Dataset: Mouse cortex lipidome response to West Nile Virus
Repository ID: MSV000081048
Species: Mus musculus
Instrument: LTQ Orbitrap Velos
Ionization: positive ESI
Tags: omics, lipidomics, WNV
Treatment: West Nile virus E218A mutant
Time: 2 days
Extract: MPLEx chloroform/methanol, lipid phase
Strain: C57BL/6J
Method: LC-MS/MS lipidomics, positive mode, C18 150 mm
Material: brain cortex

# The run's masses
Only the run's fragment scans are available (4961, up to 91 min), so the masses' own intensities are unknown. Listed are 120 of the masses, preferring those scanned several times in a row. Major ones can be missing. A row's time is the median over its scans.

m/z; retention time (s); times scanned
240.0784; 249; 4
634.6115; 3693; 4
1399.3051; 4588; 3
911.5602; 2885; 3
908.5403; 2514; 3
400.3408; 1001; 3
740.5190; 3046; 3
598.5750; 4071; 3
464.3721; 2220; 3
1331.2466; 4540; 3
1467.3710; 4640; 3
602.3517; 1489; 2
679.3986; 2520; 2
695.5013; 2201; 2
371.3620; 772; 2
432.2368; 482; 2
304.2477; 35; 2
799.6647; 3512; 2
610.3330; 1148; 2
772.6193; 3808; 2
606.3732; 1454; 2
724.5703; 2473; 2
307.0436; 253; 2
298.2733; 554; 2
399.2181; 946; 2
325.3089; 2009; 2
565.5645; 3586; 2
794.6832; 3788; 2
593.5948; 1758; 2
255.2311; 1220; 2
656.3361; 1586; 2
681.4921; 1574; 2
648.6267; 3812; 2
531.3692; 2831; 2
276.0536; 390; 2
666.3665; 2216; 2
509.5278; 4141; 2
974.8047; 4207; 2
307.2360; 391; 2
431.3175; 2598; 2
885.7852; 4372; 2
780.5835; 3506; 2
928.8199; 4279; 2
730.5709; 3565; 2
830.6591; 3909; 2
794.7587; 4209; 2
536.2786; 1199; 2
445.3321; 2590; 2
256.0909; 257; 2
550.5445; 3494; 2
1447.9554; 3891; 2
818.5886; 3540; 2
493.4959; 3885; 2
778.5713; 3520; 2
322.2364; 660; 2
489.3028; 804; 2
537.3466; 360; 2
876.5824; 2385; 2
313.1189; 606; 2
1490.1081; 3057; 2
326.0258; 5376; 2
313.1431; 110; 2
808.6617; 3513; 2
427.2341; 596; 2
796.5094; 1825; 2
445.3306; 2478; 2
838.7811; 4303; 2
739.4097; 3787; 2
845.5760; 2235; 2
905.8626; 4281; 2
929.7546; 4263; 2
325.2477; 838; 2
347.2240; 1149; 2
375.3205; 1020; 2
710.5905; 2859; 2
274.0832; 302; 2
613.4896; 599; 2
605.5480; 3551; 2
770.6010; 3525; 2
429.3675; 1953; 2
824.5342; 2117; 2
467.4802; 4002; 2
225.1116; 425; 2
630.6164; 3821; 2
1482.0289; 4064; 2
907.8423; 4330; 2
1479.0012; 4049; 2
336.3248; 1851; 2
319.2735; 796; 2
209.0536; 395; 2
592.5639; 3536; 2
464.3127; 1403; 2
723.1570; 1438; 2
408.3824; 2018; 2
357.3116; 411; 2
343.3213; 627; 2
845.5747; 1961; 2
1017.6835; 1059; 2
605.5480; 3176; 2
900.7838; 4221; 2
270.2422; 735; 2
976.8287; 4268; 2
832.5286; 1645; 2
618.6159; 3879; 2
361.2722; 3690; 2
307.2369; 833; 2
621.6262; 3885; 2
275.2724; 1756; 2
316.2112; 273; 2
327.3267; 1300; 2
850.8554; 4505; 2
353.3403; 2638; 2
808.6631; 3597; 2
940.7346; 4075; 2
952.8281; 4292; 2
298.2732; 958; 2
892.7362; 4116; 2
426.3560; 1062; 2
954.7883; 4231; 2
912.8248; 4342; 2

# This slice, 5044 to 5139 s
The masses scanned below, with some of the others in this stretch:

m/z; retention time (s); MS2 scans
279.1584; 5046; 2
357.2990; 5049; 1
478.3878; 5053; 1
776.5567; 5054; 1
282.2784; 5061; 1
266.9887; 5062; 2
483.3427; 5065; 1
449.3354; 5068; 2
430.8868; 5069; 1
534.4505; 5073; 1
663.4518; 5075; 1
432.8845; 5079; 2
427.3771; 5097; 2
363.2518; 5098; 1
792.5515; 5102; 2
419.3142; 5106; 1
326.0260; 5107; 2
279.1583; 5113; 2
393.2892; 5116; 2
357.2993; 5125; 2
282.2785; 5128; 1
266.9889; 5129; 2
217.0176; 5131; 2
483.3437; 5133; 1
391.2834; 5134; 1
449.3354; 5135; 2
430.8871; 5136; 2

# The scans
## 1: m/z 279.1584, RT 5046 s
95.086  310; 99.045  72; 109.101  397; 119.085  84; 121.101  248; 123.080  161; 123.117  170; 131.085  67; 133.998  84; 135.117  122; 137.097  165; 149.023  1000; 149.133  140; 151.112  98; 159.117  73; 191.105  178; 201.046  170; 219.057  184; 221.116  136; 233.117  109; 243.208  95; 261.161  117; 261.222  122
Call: Likely formula C16H22O4 ([M+H]+, ion C16H23O4+). Likely class: Benzene and substituted derivatives.
Peaks:
  95.086 = C7H11+
  99.045 = C5H7O2+
  109.101 = C8H13+
  119.085 = C9H11+
  121.101 = C9H13+
  123.080 = C8H11O+
  123.117 = C9H15+
  131.085 = C10H11+
  135.117 = C10H15+
  137.097 = C9H13O+
  149.023 = C8H5O3+
  149.133 = C11H17+
  151.112 = C10H15O+
  159.117 = C12H15+
  233.117 = C14H17O3+ (loss of C2H6O)

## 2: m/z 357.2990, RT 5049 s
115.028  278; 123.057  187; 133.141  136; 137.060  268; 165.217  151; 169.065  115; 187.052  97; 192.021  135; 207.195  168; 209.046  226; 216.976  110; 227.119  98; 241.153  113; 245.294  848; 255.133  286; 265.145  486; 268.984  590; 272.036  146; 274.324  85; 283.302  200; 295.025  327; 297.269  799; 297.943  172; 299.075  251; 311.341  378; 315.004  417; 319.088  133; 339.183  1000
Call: Fragments with one fitting formula: 137.060 C8H9O2+.

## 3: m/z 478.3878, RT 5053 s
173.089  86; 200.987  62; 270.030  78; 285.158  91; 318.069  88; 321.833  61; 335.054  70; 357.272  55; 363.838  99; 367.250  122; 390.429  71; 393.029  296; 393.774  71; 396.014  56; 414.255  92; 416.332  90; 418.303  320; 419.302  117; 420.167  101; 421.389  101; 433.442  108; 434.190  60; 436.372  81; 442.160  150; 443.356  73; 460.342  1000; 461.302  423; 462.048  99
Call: Best ion formula, uncertain: C29H52NO4+. Much of the strong signal is not assigned to this ion.

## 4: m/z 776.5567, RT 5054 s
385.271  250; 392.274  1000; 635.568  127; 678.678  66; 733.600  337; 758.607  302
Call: Best ion formula, uncertain: C45H79NO7P+.

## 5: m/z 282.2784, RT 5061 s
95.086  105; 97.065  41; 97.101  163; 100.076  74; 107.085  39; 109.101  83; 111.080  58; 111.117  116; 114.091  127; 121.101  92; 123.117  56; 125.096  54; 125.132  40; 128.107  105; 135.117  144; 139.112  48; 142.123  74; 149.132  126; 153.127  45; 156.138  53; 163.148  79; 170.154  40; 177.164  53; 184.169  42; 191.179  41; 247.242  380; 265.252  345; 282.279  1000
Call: A weak lead: FA 18:1 amide, C18H35NO, [M+H]+.
Peaks:
  95.086 = C7H11+
  97.065 = C6H9O+
  97.101 = C7H13+
  100.076 = C5H10NO+
  107.085 = C8H11+
  109.101 = C8H13+
  111.080 = C7H11O+
  111.117 = C8H15+
  114.091 = C6H12NO+
  121.101 = C9H13+
  123.117 = C9H15+
  125.096 = C8H13O+
  125.132 = C9H17+
  128.107 = C7H14NO+
  135.117 = C10H15+
  139.112 = C9H15O+
  142.123 = C8H16NO+
  149.132 = C11H17+
  153.127 = C10H17O+
  156.138 = C9H18NO+
  170.154 = C10H20NO+
  184.169 = C11H22NO+ (loss of C7H14)
  247.242 = C18H31+ (loss of H2O + NH3)
  265.252 = C18H33O+ (loss of NH3)
  282.279 = precursor

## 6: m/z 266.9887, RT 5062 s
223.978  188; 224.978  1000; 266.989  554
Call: Reads as inorganic or metal-containing ion.

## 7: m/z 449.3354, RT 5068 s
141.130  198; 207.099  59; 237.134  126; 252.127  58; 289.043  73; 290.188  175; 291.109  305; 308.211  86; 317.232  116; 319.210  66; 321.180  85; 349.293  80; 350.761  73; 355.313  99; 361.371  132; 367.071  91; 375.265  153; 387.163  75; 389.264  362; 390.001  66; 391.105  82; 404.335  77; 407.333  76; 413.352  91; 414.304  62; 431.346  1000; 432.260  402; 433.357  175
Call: Best ion formula, uncertain: C26H45N2O4+. This scan alone may not settle the call. Much of the strong signal is not assigned to this ion.

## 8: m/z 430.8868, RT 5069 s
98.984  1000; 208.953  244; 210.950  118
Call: Reads as inorganic or metal-containing ion.

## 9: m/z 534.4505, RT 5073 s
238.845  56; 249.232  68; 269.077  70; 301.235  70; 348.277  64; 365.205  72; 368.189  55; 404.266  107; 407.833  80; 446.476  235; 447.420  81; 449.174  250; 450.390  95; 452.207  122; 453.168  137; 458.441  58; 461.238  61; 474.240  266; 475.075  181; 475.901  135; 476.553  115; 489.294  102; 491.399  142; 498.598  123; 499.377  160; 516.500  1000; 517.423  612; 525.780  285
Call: Best ion formula, uncertain: C33H60NO4+. Much of the strong signal is not assigned to this ion.

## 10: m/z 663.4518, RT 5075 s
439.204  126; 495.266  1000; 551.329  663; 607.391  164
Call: Likely Tris(2,4-di-tert-butylphenyl)phosphate, CC(C)(C)c1ccc(OP(=O)(Oc2ccc(C(C)(C)C)cc2C(C)(C)C)Oc2ccc(C(C)(C)C)cc2C(C)(C)C)c(C(C)(C)C)c1 (C42H63O4P, [M+H]+). Likely class: Organic phosphoric acids and derivatives.
Peaks:
  439.204 = C26H32O4P+
  495.266 = C30H40O4P+
  551.329 = C34H48O4P+
  607.391 = C38H56O4P+ (loss of C4H8)
Ranked candidates for C42H63O4P [M+H]+:
  80% Tris(2,4-di-tert-butylphenyl)phosphate, CC(C)(C)c1ccc(OP(=O)(Oc2ccc(C(C)(C)C)cc2C(C)(C)C)Oc2ccc(C(C)(C)C)cc2C(C)(C)C)c(C(C)(C)C)c1
  4% tris(3,5-ditert-butylphenyl) phosphate, CC(C)(C)c1cc(OP(=O)(Oc2cc(C(C)(C)C)cc(C(C)(C)C)c2)Oc2cc(C(C)(C)C)cc(C(C)(C)C)c2)cc(C(C)(C)C)c1
  16% none of these

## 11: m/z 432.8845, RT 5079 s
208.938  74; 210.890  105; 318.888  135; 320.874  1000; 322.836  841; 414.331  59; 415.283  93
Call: Reads as inorganic or metal-containing ion.

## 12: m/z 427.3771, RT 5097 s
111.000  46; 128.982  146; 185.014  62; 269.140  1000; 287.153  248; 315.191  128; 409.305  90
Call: Ion formula C26H51O4+; adduct and structure open. This scan alone may not settle the call. Much of the strong signal is not assigned to this ion.

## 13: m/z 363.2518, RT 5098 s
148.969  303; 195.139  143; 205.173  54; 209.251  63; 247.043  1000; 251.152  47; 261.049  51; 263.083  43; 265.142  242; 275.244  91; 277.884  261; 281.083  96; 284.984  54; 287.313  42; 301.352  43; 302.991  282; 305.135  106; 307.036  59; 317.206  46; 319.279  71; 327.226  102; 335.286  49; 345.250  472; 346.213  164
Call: Best ion formula, uncertain: C22H35O4+. Much of the strong signal is not assigned to this ion.

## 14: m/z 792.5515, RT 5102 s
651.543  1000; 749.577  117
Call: Best ion formula, uncertain: C45H79NO8P+.

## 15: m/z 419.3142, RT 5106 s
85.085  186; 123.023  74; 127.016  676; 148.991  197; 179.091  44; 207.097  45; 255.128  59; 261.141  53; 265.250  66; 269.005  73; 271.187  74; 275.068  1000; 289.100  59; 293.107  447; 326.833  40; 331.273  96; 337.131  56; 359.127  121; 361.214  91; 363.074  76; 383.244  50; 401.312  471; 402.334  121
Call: Best ion formula, uncertain: C26H43O4+. This scan alone may not settle the call. Much of the strong signal is not assigned to this ion.

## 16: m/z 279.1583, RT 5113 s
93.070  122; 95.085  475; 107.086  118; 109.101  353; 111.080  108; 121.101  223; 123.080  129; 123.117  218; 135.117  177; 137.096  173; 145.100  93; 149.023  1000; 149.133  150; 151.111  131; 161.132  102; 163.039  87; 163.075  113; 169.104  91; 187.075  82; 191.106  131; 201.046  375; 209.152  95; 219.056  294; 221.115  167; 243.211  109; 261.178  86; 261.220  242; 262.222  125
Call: Likely formula C16H22O4 ([M+H]+, ion C16H23O4+). Likely class: Benzene and substituted derivatives.
Peaks:
  93.070 = C7H9+
  95.085 = C7H11+
  107.086 = C8H11+
  109.101 = C8H13+
  111.080 = C7H11O+
  121.101 = C9H13+
  123.080 = C8H11O+
  123.117 = C9H15+
  135.117 = C10H15+
  137.096 = C9H13O+
  149.023 = C8H5O3+
  149.133 = C11H17+
  151.111 = C10H15O+
  161.132 = C12H17+
  163.039 = C9H7O3+
  163.075 = C10H11O2+
  191.106 = C12H15O2+ (loss of C4H8O2)

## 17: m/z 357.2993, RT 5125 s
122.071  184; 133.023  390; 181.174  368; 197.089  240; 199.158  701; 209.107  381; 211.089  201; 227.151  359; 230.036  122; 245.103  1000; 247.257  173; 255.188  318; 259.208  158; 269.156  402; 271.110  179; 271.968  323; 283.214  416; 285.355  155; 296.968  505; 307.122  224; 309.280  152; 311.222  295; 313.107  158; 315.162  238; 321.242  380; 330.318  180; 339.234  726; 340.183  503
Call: Best ion formula, uncertain: C21H41O4+. This scan alone may not settle the call. Much of the strong signal is not assigned to this ion.

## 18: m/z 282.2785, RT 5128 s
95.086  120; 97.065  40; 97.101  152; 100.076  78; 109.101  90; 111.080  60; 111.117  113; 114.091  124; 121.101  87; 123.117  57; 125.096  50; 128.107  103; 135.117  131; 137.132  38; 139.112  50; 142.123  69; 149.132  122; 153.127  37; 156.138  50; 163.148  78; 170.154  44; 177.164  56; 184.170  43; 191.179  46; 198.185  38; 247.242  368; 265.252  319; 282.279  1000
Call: A weak lead: FA 18:1 amide, C18H35NO, [M+H]+.
Peaks:
  95.086 = C7H11+
  97.065 = C6H9O+
  97.101 = C7H13+
  100.076 = C5H10NO+
  109.101 = C8H13+
  111.080 = C7H11O+
  111.117 = C8H15+
  114.091 = C6H12NO+
  121.101 = C9H13+
  123.117 = C9H15+
  125.096 = C8H13O+
  128.107 = C7H14NO+
  135.117 = C10H15+
  137.132 = C10H17+
  139.112 = C9H15O+
  142.123 = C8H16NO+
  149.132 = C11H17+
  153.127 = C10H17O+
  156.138 = C9H18NO+
  170.154 = C10H20NO+
  184.170 = C11H22NO+ (loss of C7H14)
  198.185 = C12H24NO+ (loss of C6H12)
  247.242 = C18H31+ (loss of H2O + NH3)
  265.252 = C18H33O+ (loss of NH3)
  282.279 = precursor

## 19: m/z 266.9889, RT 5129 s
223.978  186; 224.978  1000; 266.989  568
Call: Reads as inorganic or metal-containing ion.

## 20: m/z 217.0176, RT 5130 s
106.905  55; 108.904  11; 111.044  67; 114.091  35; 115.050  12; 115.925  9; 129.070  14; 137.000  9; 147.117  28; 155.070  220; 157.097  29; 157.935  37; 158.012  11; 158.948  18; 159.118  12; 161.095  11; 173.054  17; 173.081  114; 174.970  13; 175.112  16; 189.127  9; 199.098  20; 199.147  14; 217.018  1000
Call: Fragments with one fitting formula: 111.044 C6H7O2+.

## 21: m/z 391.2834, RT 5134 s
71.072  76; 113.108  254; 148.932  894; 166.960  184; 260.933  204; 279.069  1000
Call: Best ion formula, uncertain: C24H39O4+. This scan alone may not settle the call. Much of the strong signal is not assigned to this ion.

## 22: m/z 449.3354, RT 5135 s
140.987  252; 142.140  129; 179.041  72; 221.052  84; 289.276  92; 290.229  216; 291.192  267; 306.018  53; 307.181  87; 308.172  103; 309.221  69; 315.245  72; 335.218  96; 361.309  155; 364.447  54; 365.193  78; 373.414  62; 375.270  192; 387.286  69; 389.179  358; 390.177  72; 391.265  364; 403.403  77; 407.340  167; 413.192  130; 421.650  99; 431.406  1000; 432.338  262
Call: Best ion formula, uncertain: C26H45N2O4+. This scan alone may not settle the call. Much of the strong signal is not assigned to this ion.

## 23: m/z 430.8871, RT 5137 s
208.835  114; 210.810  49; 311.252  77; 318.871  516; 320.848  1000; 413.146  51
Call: Reads as inorganic or metal-containing ion. This scan alone may not settle the call.

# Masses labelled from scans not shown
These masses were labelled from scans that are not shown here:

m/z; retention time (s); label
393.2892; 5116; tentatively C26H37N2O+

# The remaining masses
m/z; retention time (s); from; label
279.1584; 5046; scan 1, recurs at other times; probably C16H22O4 [M+H]+ (perhaps background, or a peak's tail)
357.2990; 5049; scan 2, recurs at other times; unknown (perhaps background, or a peak's tail)
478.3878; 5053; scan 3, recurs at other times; tentatively C29H52NO4+ (the spectrum may be mixed) (perhaps background, or a peak's tail)
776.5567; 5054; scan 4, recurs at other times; tentatively C45H79NO7P+ (perhaps background, or a peak's tail)
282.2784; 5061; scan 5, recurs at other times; tentatively FA 18:1 amide, C18H35NO [M+H]+, usually a lab contaminant (perhaps background, or a peak's tail)
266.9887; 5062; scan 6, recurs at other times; probably an inorganic or metal-containing ion (perhaps background, or a peak's tail)
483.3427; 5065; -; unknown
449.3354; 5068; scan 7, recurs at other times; tentatively C26H45N2O4+ (the spectrum may be mixed) (perhaps background, or a peak's tail)
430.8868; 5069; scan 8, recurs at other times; probably an inorganic or metal-containing ion (perhaps background, or a peak's tail)
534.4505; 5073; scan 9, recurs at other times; tentatively C33H60NO4+ (the spectrum may be mixed) (perhaps background, or a peak's tail)
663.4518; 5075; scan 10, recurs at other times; likely Tris(2,4-di-tert-butylphenyl)phosphate, C42H63O4P [M+H]+, usually a lab contaminant (perhaps background, or a peak's tail)
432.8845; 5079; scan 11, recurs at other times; probably an inorganic or metal-containing ion (perhaps background, or a peak's tail)
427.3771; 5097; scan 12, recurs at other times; probably C26H51O4+ (the spectrum may be mixed) (perhaps background, or a peak's tail)
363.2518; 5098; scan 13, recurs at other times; tentatively C22H35O4+ (the spectrum may be mixed) (perhaps background, or a peak's tail)
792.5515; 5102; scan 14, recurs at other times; tentatively C45H79NO8P+ (perhaps background, or a peak's tail)
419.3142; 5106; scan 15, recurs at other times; tentatively C26H43O4+ (the spectrum may be mixed) (perhaps background, or a peak's tail)
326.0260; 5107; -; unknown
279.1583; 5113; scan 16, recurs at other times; probably C16H22O4 [M+H]+ (perhaps background, or a peak's tail)
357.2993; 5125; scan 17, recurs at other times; tentatively C21H41O4+ (the spectrum may be mixed) (perhaps background, or a peak's tail)
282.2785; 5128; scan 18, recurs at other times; tentatively FA 18:1 amide, C18H35NO [M+H]+, usually a lab contaminant (perhaps background, or a peak's tail)
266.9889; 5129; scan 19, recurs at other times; probably an inorganic or metal-containing ion (perhaps background, or a peak's tail)
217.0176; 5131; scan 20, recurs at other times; unknown (perhaps background, or a peak's tail)
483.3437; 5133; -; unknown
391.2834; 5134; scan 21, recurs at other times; tentatively C24H39O4+ (the spectrum may be mixed) (perhaps background, or a peak's tail)
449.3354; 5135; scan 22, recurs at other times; tentatively C26H45N2O4+ (the spectrum may be mixed) (perhaps background, or a peak's tail)
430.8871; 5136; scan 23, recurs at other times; probably an inorganic or metal-containing ion (perhaps background, or a peak's tail)